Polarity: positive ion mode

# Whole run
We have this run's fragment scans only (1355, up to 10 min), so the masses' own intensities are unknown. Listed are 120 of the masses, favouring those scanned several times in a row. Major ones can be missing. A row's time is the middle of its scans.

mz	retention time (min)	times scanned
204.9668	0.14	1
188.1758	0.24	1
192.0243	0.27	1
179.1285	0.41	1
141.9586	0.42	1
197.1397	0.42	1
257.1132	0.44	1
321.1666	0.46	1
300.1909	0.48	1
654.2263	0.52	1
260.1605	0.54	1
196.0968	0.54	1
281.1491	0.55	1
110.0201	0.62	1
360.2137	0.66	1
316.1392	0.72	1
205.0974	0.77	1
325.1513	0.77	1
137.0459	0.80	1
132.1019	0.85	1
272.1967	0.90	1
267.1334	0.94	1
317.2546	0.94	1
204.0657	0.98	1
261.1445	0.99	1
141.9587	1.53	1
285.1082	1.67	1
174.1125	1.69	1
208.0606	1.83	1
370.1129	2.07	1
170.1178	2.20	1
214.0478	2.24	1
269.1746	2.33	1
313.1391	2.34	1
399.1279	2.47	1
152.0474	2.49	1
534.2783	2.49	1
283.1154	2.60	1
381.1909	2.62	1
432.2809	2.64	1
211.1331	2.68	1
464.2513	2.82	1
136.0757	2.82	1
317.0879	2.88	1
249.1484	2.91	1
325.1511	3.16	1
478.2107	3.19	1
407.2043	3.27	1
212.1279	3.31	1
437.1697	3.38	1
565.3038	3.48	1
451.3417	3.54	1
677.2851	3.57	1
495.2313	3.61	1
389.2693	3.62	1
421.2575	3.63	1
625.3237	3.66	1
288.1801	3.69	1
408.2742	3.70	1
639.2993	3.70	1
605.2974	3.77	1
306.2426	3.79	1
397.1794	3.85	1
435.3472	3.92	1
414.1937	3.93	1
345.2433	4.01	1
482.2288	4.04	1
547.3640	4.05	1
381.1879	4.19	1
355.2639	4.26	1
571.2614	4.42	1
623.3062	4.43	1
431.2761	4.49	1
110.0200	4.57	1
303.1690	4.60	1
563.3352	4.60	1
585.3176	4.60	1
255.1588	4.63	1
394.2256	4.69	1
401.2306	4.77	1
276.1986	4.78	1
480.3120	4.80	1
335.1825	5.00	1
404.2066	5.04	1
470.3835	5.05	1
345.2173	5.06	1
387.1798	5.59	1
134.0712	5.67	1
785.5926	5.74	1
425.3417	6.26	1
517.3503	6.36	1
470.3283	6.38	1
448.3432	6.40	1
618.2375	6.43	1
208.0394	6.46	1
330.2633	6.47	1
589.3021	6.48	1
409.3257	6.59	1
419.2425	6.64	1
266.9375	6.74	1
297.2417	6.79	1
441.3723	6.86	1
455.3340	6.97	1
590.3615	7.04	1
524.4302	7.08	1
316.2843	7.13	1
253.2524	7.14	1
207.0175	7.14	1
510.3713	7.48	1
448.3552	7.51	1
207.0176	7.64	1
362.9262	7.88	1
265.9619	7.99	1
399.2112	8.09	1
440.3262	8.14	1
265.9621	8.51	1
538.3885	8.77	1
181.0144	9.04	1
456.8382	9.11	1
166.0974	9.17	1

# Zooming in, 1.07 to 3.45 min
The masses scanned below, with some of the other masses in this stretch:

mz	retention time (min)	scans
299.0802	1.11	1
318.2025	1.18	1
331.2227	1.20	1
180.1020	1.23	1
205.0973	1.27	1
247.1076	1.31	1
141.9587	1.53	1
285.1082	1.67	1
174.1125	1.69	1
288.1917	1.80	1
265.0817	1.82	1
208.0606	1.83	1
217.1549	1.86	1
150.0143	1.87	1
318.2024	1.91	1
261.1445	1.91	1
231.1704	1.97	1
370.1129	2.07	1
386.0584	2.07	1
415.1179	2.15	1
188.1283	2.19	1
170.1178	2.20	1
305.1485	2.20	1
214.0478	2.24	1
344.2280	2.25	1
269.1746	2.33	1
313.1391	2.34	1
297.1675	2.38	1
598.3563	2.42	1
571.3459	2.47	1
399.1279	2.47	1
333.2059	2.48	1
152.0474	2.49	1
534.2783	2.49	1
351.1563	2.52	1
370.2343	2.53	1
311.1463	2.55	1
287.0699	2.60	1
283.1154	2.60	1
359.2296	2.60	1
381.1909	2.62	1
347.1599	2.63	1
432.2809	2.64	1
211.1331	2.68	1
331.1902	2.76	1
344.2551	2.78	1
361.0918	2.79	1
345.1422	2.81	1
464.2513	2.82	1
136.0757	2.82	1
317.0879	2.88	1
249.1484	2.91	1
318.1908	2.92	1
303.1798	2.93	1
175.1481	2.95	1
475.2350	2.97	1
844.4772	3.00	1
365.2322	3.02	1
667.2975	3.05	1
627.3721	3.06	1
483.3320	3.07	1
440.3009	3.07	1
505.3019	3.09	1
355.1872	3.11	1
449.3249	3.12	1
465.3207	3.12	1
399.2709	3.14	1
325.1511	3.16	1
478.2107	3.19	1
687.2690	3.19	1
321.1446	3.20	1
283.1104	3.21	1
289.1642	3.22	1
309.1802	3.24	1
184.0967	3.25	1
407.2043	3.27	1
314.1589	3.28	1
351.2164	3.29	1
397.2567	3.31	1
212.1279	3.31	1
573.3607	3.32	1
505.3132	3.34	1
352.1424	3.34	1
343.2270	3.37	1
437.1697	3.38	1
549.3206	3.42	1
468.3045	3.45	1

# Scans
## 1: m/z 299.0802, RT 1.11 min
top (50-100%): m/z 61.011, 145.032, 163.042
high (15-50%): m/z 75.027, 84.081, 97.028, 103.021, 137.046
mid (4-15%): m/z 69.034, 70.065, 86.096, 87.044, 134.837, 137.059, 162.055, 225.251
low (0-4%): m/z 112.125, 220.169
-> Level 2: 5'-Methylthioinosine | C11H14N4O4S | [M+H]+ | CSCC1OC(n2cnc3c(=O)nc[nH]c32)C(O)C1O. Belongs to 5-deoxyribonucleosides.
Annotated peaks: 61.011 C2H5S+; 69.034 C4H5O+; 75.027 C3H7S+; 87.044 C4H7O2+; 97.028 C5H5O2+; 103.021 C4H7OS+; 137.046 C5H5N4O+ (piece *n1cnc2c(=O)nc[nH]c21); 145.032 C6H9O2S+; 163.042 C6H11O3S+ (piece *C1OC(CSC)C(O)C1O)

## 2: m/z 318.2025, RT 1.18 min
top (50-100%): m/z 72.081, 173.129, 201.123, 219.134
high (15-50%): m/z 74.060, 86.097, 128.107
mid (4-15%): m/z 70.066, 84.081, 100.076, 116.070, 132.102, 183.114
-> Likely formula C14H27N3O5 ([M+H]+, ion C14H28N3O5+). Confidence 0.99.
Annotated peaks: 70.066 C4H8N+; 72.081 C4H10N+; 74.060 C3H8NO+; 84.081 C5H10N+; 86.097 C5H12N+; 100.076 C5H10NO+; 116.070 C5H10NO2+; 128.107 C7H14NO+; 132.102 C6H14NO2+; 173.129 C8H17N2O2+; 183.114 C9H15N2O2+; 201.123 C9H17N2O3+; 219.134 C9H19N2O4+ (loss of C5H9NO)
Ranked candidates for C14H27N3O5 [M+H]+: Val-Thr-Val, CC(C)C(N)C(=O)NC(C(=O)NC(C(=O)O)C(C)C)C(C)O (0.49); none of these (0.51)

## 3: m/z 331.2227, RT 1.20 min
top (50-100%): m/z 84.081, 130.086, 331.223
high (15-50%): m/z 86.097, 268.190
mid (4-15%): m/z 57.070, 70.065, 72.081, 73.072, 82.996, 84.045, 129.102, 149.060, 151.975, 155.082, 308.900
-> Likely formula C16H30N2O5 ([M+H]+, ion C16H31N2O5+). Confidence 0.94. Class: Carboxylic acids and derivatives.
Annotated peaks: 57.070 C4H9+; 70.065 C4H8N+; 72.081 C4H10N+; 84.045 C4H6NO+; 84.081 C5H10N+; 86.097 C5H12N+; 129.102 C6H13N2O+; 130.086 C6H12NO2+; 149.060 C9H9O2+; 155.082 C7H11N2O2+; 268.190 C15H26NO3+ (loss of CH5NO2); 331.223 C16H31N2O5+ precursor
Ranked candidates for C16H30N2O5 [M+H]+: NC(CCCCNC(=O)CCCCCCCCC(=O)O)C(=O)O (in silico) (0.12); NCCCCC(NC(=O)CCCCCCCCC(=O)O)C(=O)O (in silico) (0.07); none of these (0.81)

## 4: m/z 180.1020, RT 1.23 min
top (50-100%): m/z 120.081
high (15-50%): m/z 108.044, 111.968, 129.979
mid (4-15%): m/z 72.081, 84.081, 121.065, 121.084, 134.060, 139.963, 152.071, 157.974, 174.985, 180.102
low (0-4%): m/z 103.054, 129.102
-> Best structure, with high confidence: Methyl l-phenylalaninate, COC(=O)C(N)Cc1ccccc1 (C10H13NO2, [M+H]+). Confidence 0.93. Class: Carboxylic acids and derivatives.
Annotated peaks: 72.081 C4H10N+; 84.081 C5H10N+ (loss of C5H4O2); 108.044 C6H6NO+ (loss of C4H8O); 120.081 C8H10N+ phenylalanine immonium; 121.065 C8H9O+ (loss of C2H5NO); 134.060 C8H8NO+ (loss of C2H6O); 152.071 C8H10NO2+ (loss of C2H4); 180.102 C10H14NO2+ precursor
Ranked candidates for C10H13NO2 [M+H]+: Methyl l-phenylalaninate, COC(=O)C(N)Cc1ccccc1 (0.93); none of these (0.07)

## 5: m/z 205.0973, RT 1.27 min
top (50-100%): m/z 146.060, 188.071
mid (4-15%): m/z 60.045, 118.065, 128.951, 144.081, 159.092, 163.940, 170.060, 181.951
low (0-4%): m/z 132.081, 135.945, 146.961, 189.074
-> Tryptophan, C11H12N2O2, [M+H]+, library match (level 2). SMILES NC(Cc1c[nH]c2ccccc12)C(=O)O The isomer O=C(O)CNCc1c[nH]c2ccccc12 fits about as well. (Organoheterocyclic compounds / Indoles and derivatives).
Annotated peaks: 118.065 C8H8N+ (loss of C3H5NO2); 132.081 C9H10N+ (loss of C2H3NO2); 144.081 C10H10N+ (loss of CH3NO2); 146.060 C9H8NO+ (loss of C2H5NO); 159.092 C10H11N2+ (loss of CH2O2); 170.060 C11H8NO+ (loss of H2O + NH3); 188.071 C11H10NO2+ (loss of NH3)

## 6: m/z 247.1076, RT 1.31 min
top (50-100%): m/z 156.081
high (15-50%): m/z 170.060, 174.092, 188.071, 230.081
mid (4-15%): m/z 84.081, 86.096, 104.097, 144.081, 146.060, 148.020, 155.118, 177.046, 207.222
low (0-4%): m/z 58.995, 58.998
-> Likely formula C13H14N2O3 ([M+H]+, ion C13H15N2O3+). Confidence 0.95.
Annotated peaks: 84.081 C5H10N+; 144.081 C10H10N+; 146.060 C9H8NO+; 156.081 C11H10N+ (loss of C2H5NO3); 170.060 C11H8NO+ (loss of C2H7NO2); 174.092 C11H12NO+ (loss of C2H3NO2); 188.071 C11H10NO2+ (loss of C2H5NO); 230.081 C13H12NO3+ (loss of NH3)
Ranked candidates for C13H14N2O3 [M+H]+: O=C(O)C1Cc2c([nH]c3ccccc23)C(CO)N1 (0.36); N-Acetyltryptophan, CC(=O)NC(Cc1c[nH]c2ccccc12)C(=O)O (0.04); none of these (0.60)

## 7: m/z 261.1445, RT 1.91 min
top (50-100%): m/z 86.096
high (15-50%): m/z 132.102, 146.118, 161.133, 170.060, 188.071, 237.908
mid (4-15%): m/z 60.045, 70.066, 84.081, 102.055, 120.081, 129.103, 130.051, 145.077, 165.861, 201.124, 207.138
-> Likely formula C11H20N2O5 ([M+H]+, ion C11H21N2O5+). Confidence 0.88. Class: Carboxylic acids and derivatives.
Annotated peaks: 60.045 C2H6NO+; 70.066 C4H8N+; 84.081 C5H10N+; 86.096 C5H12N+; 102.055 C4H8NO2+; 120.081 C8H10N+; 129.103 C6H13N2O+; 130.051 C5H8NO3+; 132.102 C6H14NO2+; 145.077 C9H9N2+; 146.118 C7H16NO2+; 201.124 C9H17N2O3+ (loss of C2H4O2)

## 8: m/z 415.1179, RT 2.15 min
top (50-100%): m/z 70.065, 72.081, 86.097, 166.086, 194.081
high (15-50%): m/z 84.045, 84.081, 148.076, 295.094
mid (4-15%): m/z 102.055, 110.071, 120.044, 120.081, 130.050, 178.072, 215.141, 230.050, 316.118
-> Fragments with one fitting formula: 130.050 C5H8NO3+, 120.081 C8H10N+, 102.055 C4H8NO2+, 86.097 C5H12N+, 84.081 C5H10N+, 84.045 C4H6NO+, 72.081 C4H10N+, 70.065 C4H8N+. Commonly read as 86.097 (leucine or isoleucine immonium), 84.081 (lysine or pipecolate immonium), 84.045 (glutamate or glutamine fragment), though other structures fit. No formula scored well. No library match.

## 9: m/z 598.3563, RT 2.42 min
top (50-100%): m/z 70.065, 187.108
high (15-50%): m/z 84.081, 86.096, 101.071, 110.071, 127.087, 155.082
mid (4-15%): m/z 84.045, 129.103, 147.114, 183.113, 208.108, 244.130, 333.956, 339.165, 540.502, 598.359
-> Ion formula probably C27H48N7O8+. The call may need more than this one scan. Confidence 0.52.
Annotated peaks: 70.065 C4H8N+; 84.045 C4H6NO+; 84.081 C5H10N+; 86.096 C5H12N+; 101.071 C4H9N2O+; 110.071 C5H8N3+; 127.087 C6H11N2O+; 129.103 C6H13N2O+; 147.114 C6H15N2O2+; 155.082 C7H11N2O2+; 183.113 C9H15N2O2+; 187.108 C8H15N2O3+; 208.108 C10H14N3O2+; 598.359 C27H48N7O8+ precursor

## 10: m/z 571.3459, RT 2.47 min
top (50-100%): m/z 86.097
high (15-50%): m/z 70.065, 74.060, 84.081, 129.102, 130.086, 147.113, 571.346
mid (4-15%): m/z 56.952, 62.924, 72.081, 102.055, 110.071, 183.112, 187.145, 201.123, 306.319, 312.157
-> Ion formula probably C26H47N6O8+. Confidence 0.76.
Annotated peaks: 70.065 C4H8N+; 72.081 C4H10N+; 74.060 C3H8NO+; 84.081 C5H10N+; 86.097 C5H12N+; 102.055 C4H8NO2+; 110.071 C5H8N3+; 129.102 C6H13N2O+; 130.086 C6H12NO2+; 147.113 C6H15N2O2+; 183.112 C9H15N2O2+; 187.145 C9H19N2O2+; 201.123 C9H17N2O3+; 571.346 C26H47N6O8+ precursor

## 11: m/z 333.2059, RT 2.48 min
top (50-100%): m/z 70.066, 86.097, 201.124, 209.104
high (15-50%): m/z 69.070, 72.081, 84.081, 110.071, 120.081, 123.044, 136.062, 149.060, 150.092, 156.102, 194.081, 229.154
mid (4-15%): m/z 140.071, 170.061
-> Fragments with one fitting formula: 156.102 C8H14NO2+, 140.071 C7H10NO2+, 120.081 C8H10N+, 86.097 C5H12N+, 84.081 C5H10N+, 72.081 C4H10N+, 70.066 C4H8N+, 69.070 C5H9+. Commonly read as 120.081 (phenylalanine immonium), 86.097 (leucine or isoleucine immonium), 84.081 (lysine or pipecolate immonium), though other structures fit. No formula scored well. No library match.

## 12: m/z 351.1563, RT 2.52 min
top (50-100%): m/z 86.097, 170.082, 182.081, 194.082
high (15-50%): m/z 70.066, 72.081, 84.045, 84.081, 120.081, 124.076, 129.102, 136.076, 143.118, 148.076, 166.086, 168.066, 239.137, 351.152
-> Mass differences fit C8H13NO5 to 148.076. Fragments with one fitting formula: 170.082 C8H12NO3+, 168.066 C8H10NO3+, 136.076 C8H10NO+, 129.102 C6H13N2O+, 124.076 C7H10NO+, 120.081 C8H10N+, 86.097 C5H12N+, 84.081 C5H10N+, 84.045 C4H6NO+, 72.081 C4H10N+, 70.066 C4H8N+. Commonly read as 136.076 (tyrosine immonium), 120.081 (phenylalanine immonium), 86.097 (leucine or isoleucine immonium), though other structures fit. Tentative formulas, best first: C17H23N2O6+, score 0.10. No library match.

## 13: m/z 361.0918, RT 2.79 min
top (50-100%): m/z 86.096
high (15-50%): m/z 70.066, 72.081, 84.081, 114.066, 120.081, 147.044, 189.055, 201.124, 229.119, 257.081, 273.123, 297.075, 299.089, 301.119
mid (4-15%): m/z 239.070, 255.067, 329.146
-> Mass differences fit CH2O2 + H2O to 297.075. Fragments with one fitting formula: 120.081 C8H10N+, 86.096 C5H12N+, 84.081 C5H10N+, 72.081 C4H10N+, 70.066 C4H8N+. Commonly read as 120.081 (phenylalanine immonium), 86.096 (leucine or isoleucine immonium), 84.081 (lysine or pipecolate immonium), though other structures fit. No formula scored well. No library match.

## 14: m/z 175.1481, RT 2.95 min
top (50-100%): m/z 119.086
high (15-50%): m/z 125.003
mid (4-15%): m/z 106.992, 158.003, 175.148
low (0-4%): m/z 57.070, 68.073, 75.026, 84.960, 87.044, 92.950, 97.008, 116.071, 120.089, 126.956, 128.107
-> Ion formula probably C13H19+. Confidence 0.73.
Annotated peaks: 119.086 C9H11+ (loss of C4H8); 175.148 C13H19+ precursor

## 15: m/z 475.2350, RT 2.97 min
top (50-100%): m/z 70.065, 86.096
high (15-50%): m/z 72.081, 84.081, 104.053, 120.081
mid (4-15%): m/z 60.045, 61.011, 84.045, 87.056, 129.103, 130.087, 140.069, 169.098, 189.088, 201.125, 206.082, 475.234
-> Fragments with one fitting formula: 130.087 C6H12NO2+, 129.103 C6H13N2O+, 120.081 C8H10N+, 87.056 C3H7N2O+, 86.096 C5H12N+, 84.081 C5H10N+, 84.045 C4H6NO+, 72.081 C4H10N+, 70.065 C4H8N+, 60.045 C2H6NO+. Commonly read as 120.081 (phenylalanine immonium), 86.096 (leucine or isoleucine immonium), 84.081 (lysine or pipecolate immonium), though other structures fit. No formula scored well. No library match.

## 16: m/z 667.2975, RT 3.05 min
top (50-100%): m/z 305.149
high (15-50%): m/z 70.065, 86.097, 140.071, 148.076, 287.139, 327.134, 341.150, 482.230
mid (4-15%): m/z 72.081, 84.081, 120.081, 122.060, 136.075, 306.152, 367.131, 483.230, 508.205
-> Likely formula C34H42N4O10 ([M+H]+, ion C34H43N4O10+). Confidence 0.74.
Annotated peaks: 70.065 C4H8N+; 72.081 C4H10N+; 84.081 C5H10N+; 86.097 C5H12N+; 120.081 C8H10N+; 122.060 C7H8NO+; 136.075 C8H10NO+; 140.071 C7H10NO2+; 148.076 C9H10NO+; 287.139 C16H19N2O3+; 305.149 C16H21N2O4+; 327.134 C18H19N2O4+; 341.150 C19H21N2O4+; 482.230 C26H32N3O6+; 483.230 C30H31N2O4+
Ranked candidates for C34H42N4O10 [M+H]+: COC(=O)C1C(=O)c2c([nH]c(CC3NC(=O)C(C)=C3CCO)c2C)C1c1[nH]c(CC2NC(=O)C(C(O)CO)=C2C)c(C)c1CCC(=O)O (in silico) (0.07); Cc1c(C=O)[nH]c(Cc2[nH]c3c(c2C)C(=O)C(C(=O)O)C3c2[nH]c(CC3NC(=O)C(C(O)CO)C3C)c(C)c2CCC(=O)O)c1CCO (in silico) (0.03); none of these (0.90)

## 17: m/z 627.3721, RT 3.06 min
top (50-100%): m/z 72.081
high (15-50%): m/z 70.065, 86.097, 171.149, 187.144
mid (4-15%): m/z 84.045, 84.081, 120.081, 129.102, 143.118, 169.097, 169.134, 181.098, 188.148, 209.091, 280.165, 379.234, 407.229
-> Likely formula C29H50N6O9 ([M+H]+, ion C29H51N6O9+). Confidence 0.75.
Annotated peaks: 70.065 C4H8N+; 72.081 C4H10N+; 84.045 C4H6NO+; 84.081 C5H10N+; 86.097 C5H12N+; 120.081 C8H10N+; 129.102 C6H13N2O+; 143.118 C7H15N2O+; 169.097 C8H13N2O2+; 169.134 C9H17N2O+; 171.149 C9H19N2O+; 181.098 C9H13N2O2+; 187.144 C9H19N2O2+; 280.165 C14H22N3O3+
Ranked candidates for C29H50N6O9 [M+H]+: CC(C)CC(NC(=O)C(C)NC(=O)C(NC(=O)C(NC(=O)C1CCCN1C(=O)C(N)CCC(=O)O)C(C)C)C(C)C)C(=O)O (in silico) (0.12); none of these (0.88)

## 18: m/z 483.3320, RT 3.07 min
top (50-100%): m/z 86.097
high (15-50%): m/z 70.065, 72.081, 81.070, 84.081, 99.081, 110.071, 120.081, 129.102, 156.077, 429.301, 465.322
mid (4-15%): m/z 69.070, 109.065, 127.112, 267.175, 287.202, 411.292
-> Ion formula probably C28H43N4O3+. Confidence 0.69.
Annotated peaks: 69.070 C5H9+; 70.065 C4H8N+; 72.081 C4H10N+; 81.070 C6H9+; 84.081 C5H10N+; 86.097 C5H12N+; 99.081 C6H11O+; 109.065 C7H9O+; 110.071 C5H8N3+; 120.081 C8H10N+; 127.112 C8H15O+; 129.102 C6H13N2O+; 156.077 C6H10N3O2+; 267.175 C19H23O+; 287.202 C19H27O2+; 429.301 C28H37N4+ (loss of 3 H2O); 465.322 C28H41N4O2+ (loss of H2O)

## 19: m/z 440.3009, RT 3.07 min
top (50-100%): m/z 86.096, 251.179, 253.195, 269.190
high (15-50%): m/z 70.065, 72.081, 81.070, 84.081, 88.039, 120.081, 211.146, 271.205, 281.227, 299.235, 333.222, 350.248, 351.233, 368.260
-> Fragments with one fitting formula: 120.081 C8H10N+, 88.039 C3H6NO2+, 86.096 C5H12N+, 84.081 C5H10N+, 81.070 C6H9+, 72.081 C4H10N+, 70.065 C4H8N+. Commonly read as 120.081 (phenylalanine immonium), 86.096 (leucine or isoleucine immonium), 84.081 (lysine or pipecolate immonium), though other structures fit. No formula scored well. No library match.

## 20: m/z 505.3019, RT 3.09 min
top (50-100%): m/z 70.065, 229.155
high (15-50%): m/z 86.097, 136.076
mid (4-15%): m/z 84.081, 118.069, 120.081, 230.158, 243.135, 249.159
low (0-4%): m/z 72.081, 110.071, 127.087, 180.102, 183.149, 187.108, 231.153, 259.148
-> [M+H]+ of C26H40N4O6; a weak lead is CCC(C)C(NC(=O)C1CCCN1C(=O)C(NC(=O)C(N)Cc1ccc(O)cc1)C(C)CC)C(=O)O or something close to it. Confidence 0.53.
Annotated peaks: 70.065 C4H8N+; 84.081 C5H10N+; 86.097 C5H12N+; 120.081 C8H10N+; 136.076 C8H10NO+; 229.155 C11H21N2O3+; 243.135 C11H19N2O4+; 249.159 C14H21N2O2+

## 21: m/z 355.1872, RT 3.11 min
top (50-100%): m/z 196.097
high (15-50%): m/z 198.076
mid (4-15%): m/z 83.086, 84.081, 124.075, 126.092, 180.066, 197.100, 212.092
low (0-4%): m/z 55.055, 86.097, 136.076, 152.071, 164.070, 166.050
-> Composition C20H28NaO4+; not identified further. Another ion of the same compound would help confirm this. Some main peaks are unassigned, so the spectrum may be mixed.

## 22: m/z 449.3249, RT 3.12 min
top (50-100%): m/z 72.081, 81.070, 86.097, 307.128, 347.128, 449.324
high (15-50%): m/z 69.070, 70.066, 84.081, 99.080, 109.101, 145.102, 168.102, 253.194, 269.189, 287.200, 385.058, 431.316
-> Mass differences fit H2O to 431.316. Fragments with one fitting formula: 145.102 C11H13+, 109.101 C8H13+, 86.097 C5H12N+, 84.081 C5H10N+, 81.070 C6H9+, 72.081 C4H10N+, 70.066 C4H8N+, 69.070 C5H9+. Commonly read as 86.097 (leucine or isoleucine immonium), 84.081 (lysine or pipecolate immonium), 70.066 (proline immonium), though other structures fit. No formula scored well. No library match.

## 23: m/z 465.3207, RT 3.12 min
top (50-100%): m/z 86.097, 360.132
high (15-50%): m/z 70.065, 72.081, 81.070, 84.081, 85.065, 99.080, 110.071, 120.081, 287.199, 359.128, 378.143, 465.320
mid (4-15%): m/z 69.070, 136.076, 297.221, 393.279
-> Fragments with one fitting formula: 120.081 C8H10N+, 86.097 C5H12N+, 85.065 C5H9O+, 84.081 C5H10N+, 81.070 C6H9+, 72.081 C4H10N+, 70.065 C4H8N+, 69.070 C5H9+. Commonly read as 120.081 (phenylalanine immonium), 86.097 (leucine or isoleucine immonium), 84.081 (lysine or pipecolate immonium), though other structures fit. No formula scored well. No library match.

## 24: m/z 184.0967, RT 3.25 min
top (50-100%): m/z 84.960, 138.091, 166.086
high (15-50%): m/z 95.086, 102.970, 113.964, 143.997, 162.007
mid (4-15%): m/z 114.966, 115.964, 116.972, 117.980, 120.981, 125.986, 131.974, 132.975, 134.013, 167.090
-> Composition C9H14NO3+; not identified further. Another ion of the same compound would help confirm this. Some main peaks are unassigned, so the spectrum may be mixed.

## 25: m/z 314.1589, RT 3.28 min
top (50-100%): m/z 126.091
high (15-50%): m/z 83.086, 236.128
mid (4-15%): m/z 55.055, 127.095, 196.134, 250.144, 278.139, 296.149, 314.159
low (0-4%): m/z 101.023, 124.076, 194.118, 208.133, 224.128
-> Composition C15H24NO6+; not identified further. Confidence 0.97. Class: Carboxylic acids and derivatives.
Annotated peaks: 55.055 C4H7+; 83.086 C6H11+; 126.091 C7H12NO+; 196.134 C11H18NO2+; 236.128 C13H18NO3+ (loss of C2H6O3); 250.144 C14H20NO3+ (loss of CH2O2 + H2O); 278.139 C15H20NO4+ (loss of 2 H2O); 296.149 C15H22NO5+ (loss of H2O); 314.159 C15H24NO6+ precursor

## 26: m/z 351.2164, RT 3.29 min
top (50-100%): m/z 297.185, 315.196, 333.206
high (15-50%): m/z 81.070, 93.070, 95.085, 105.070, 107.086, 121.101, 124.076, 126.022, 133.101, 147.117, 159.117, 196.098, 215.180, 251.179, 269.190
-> Level 4: C20H31O5+.
Annotated peaks: 81.070 C6H9+; 93.070 C7H9+; 95.085 C7H11+; 105.070 C8H9+; 107.086 C8H11+; 121.101 C9H13+; 133.101 C10H13+; 147.117 C11H15+; 159.117 C12H15+; 215.180 C16H23+; 251.179 C19H23+; 269.190 C19H25O+; 297.185 C20H25O2+ (loss of 3 H2O); 315.196 C20H27O3+ (loss of 2 H2O); 333.206 C20H29O4+ (loss of H2O)

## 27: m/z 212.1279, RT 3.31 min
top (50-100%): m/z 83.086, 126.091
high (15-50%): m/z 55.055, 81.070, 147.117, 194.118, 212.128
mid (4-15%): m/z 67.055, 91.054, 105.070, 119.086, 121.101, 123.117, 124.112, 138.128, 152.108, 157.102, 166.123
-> Composition C11H18NO3+; not identified further. Confidence 1.00.
Annotated peaks: 55.055 C4H7+; 67.055 C5H7+; 81.070 C6H9+; 83.086 C6H11+; 91.054 C7H7+; 105.070 C8H9+; 119.086 C9H11+ (loss of C2H7NO3); 121.101 C9H13+ (loss of C2H5NO3); 123.117 C9H15+ (loss of C2H3NO3); 124.112 C8H14N+ (loss of C3H4O3); 126.091 C7H12NO+ (loss of C4H6O2); 138.128 C9H16N+ (loss of C2H2O3); 152.108 C9H14NO+ (loss of C2H4O2); 166.123 C10H16NO+ (loss of CH2O2); 194.118 C11H16NO2+ (loss of H2O); 212.128 C11H18NO3+ precursor

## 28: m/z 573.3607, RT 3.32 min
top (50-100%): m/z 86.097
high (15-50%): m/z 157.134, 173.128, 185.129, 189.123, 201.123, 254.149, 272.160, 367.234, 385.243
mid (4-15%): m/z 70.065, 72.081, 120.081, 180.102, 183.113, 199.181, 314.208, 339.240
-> Likely formula C26H48N6O8 ([M+H]+, ion C26H49N6O8+). Confidence 0.99. Class: Polypeptides.
Annotated peaks: 70.065 C4H8N+; 72.081 C4H10N+; 86.097 C5H12N+; 120.081 C8H10N+; 157.134 C8H17N2O+; 173.128 C8H17N2O2+; 180.102 C10H14NO2+; 183.113 C9H15N2O2+; 185.129 C9H17N2O2+; 189.123 C8H17N2O3+; 199.181 C11H23N2O+; 201.123 C9H17N2O3+; 254.149 C12H20N3O3+; 272.160 C12H22N3O4+; 314.208 C15H28N3O4+; 339.240 C17H31N4O3+

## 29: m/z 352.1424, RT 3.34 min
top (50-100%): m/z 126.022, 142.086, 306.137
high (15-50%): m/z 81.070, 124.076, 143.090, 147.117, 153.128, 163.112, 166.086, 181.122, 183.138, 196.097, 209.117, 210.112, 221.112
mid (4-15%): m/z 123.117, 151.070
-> Likely formula C14H25NO7S ([M+H]+, ion C14H26NO7S+). Confidence 0.96. Class: Fatty Acyls.
Annotated peaks: 81.070 C6H9+; 123.117 C9H15+; 124.076 C7H10NO+; 126.022 C2H8NO3S+; 142.086 C7H12NO2+; 147.117 C11H15+; 153.128 C10H17O+; 163.112 C11H15O+; 166.086 C9H12NO2+; 181.122 C11H17O2+; 183.138 C11H19O2+; 196.097 C10H14NO3+; 209.117 C12H17O3+; 210.112 C11H16NO3+; 306.137 C13H24NO5S+ (loss of CH2O2)

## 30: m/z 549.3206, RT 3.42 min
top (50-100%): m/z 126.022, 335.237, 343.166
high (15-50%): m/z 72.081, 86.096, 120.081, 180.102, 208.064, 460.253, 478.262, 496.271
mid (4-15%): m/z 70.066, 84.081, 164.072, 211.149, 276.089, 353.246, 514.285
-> Likely formula C26H45NO8S ([M+NH4]+, ion C26H49N2O8S+). Confidence 0.95. Class: Steroids and steroid derivatives.
Annotated peaks: 70.066 C4H8N+; 72.081 C4H10N+; 84.081 C5H10N+; 86.096 C5H12N+; 120.081 C8H10N+; 126.022 C2H8NO3S+; 164.072 C9H10NO2+; 180.102 C10H14NO2+; 208.064 C7H14NO4S+; 211.149 C16H19+; 276.089 C11H18NO5S+; 460.253 C26H38NO4S+; 478.262 C26H40NO5S+; 496.271 C26H42NO6S+ (loss of 2 H2O + NH3); 514.285 C26H44NO7S+ (loss of H2O + NH3)
Ranked candidates for C26H45NO8S [M+NH4]+: CC(CCC(=O)NCCS(=O)(=O)O)C1CCC2C3C(O)CC4C(O)C(O)CCC4(C)C3CC(O)C12C (0.08); CC(CCC(=O)NCCS(=O)(=O)O)C1CCC2(O)C3C(O)CC4CC(O)CC(O)C4(C)C3CCC12C (0.07); none of these (0.85)

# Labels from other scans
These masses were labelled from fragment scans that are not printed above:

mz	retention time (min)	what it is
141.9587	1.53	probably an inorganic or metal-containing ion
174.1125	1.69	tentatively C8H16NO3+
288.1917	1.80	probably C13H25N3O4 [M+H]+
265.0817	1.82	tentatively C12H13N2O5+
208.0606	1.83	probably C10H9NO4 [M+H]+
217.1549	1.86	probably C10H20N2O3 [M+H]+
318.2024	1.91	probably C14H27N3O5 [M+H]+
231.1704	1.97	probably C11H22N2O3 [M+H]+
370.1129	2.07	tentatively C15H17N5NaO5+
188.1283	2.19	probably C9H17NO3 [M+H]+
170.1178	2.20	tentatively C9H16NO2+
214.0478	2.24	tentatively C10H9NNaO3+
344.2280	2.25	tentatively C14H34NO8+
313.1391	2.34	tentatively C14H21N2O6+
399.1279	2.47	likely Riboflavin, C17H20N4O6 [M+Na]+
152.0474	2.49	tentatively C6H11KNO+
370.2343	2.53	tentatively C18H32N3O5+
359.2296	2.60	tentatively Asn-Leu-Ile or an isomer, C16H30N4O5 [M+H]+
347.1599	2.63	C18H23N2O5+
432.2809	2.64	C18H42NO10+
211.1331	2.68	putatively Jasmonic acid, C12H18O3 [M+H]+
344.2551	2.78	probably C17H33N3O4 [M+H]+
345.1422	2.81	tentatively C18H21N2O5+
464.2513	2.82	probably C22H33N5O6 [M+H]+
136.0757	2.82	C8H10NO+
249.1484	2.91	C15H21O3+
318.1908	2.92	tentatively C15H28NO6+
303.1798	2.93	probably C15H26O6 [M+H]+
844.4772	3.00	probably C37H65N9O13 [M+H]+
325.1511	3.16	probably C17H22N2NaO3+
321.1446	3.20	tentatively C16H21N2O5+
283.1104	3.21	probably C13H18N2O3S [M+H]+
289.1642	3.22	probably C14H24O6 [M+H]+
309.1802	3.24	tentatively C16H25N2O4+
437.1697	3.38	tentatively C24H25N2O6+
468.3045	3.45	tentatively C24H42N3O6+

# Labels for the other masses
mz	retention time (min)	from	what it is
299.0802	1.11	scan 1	putatively 5'-Methylthioinosine, C11H14N4O4S [M+H]+
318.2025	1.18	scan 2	probably C14H27N3O5 [M+H]+
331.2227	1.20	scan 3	probably C16H30N2O5 [M+H]+
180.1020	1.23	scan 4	Methyl l-phenylalaninate, C10H13NO2 [M+H]+
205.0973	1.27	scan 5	putatively Tryptophan or an isomer, C11H12N2O2 [M+H]+
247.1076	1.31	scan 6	probably C13H14N2O3 [M+H]+
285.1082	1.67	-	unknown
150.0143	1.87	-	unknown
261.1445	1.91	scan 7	probably C11H20N2O5 [M+H]+
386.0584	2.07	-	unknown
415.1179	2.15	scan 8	unknown
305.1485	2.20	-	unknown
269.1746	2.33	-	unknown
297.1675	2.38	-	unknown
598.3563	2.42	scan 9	tentatively C27H48N7O8+
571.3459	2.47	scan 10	tentatively C26H47N6O8+
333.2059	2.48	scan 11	unknown
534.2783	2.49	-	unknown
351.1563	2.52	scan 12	unknown
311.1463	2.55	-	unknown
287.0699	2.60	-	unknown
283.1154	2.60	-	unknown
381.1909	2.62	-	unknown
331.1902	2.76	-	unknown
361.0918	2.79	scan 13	unknown
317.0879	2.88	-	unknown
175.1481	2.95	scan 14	tentatively C13H19+
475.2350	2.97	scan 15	unknown
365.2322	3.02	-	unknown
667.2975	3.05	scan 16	probably C34H42N4O10 [M+H]+
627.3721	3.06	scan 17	probably C29H50N6O9 [M+H]+
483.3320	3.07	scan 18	tentatively C28H43N4O3+
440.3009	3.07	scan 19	unknown
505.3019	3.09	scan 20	tentatively CCC(C)C(NC(=O)C1CCCN1C(=O)C(NC(=O)C(N)Cc1ccc(O)cc1)C(C)CC)C(=O)O or an isomer, C26H40N4O6 [M+H]+
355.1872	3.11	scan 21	probably C20H28NaO4+ (the spectrum may be mixed)
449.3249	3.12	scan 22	unknown
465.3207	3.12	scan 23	unknown
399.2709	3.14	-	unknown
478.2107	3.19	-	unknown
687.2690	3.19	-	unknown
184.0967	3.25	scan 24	probably C9H14NO3+ (the spectrum may be mixed)
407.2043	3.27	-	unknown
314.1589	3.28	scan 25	C15H24NO6+
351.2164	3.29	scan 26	C20H31O5+
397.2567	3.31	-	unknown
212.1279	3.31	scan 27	C11H18NO3+
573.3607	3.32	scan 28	probably C26H48N6O8 [M+H]+
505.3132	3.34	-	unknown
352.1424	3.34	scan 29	probably C14H25NO7S [M+H]+
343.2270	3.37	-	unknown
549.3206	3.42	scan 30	probably C26H45NO8S [M+NH4]+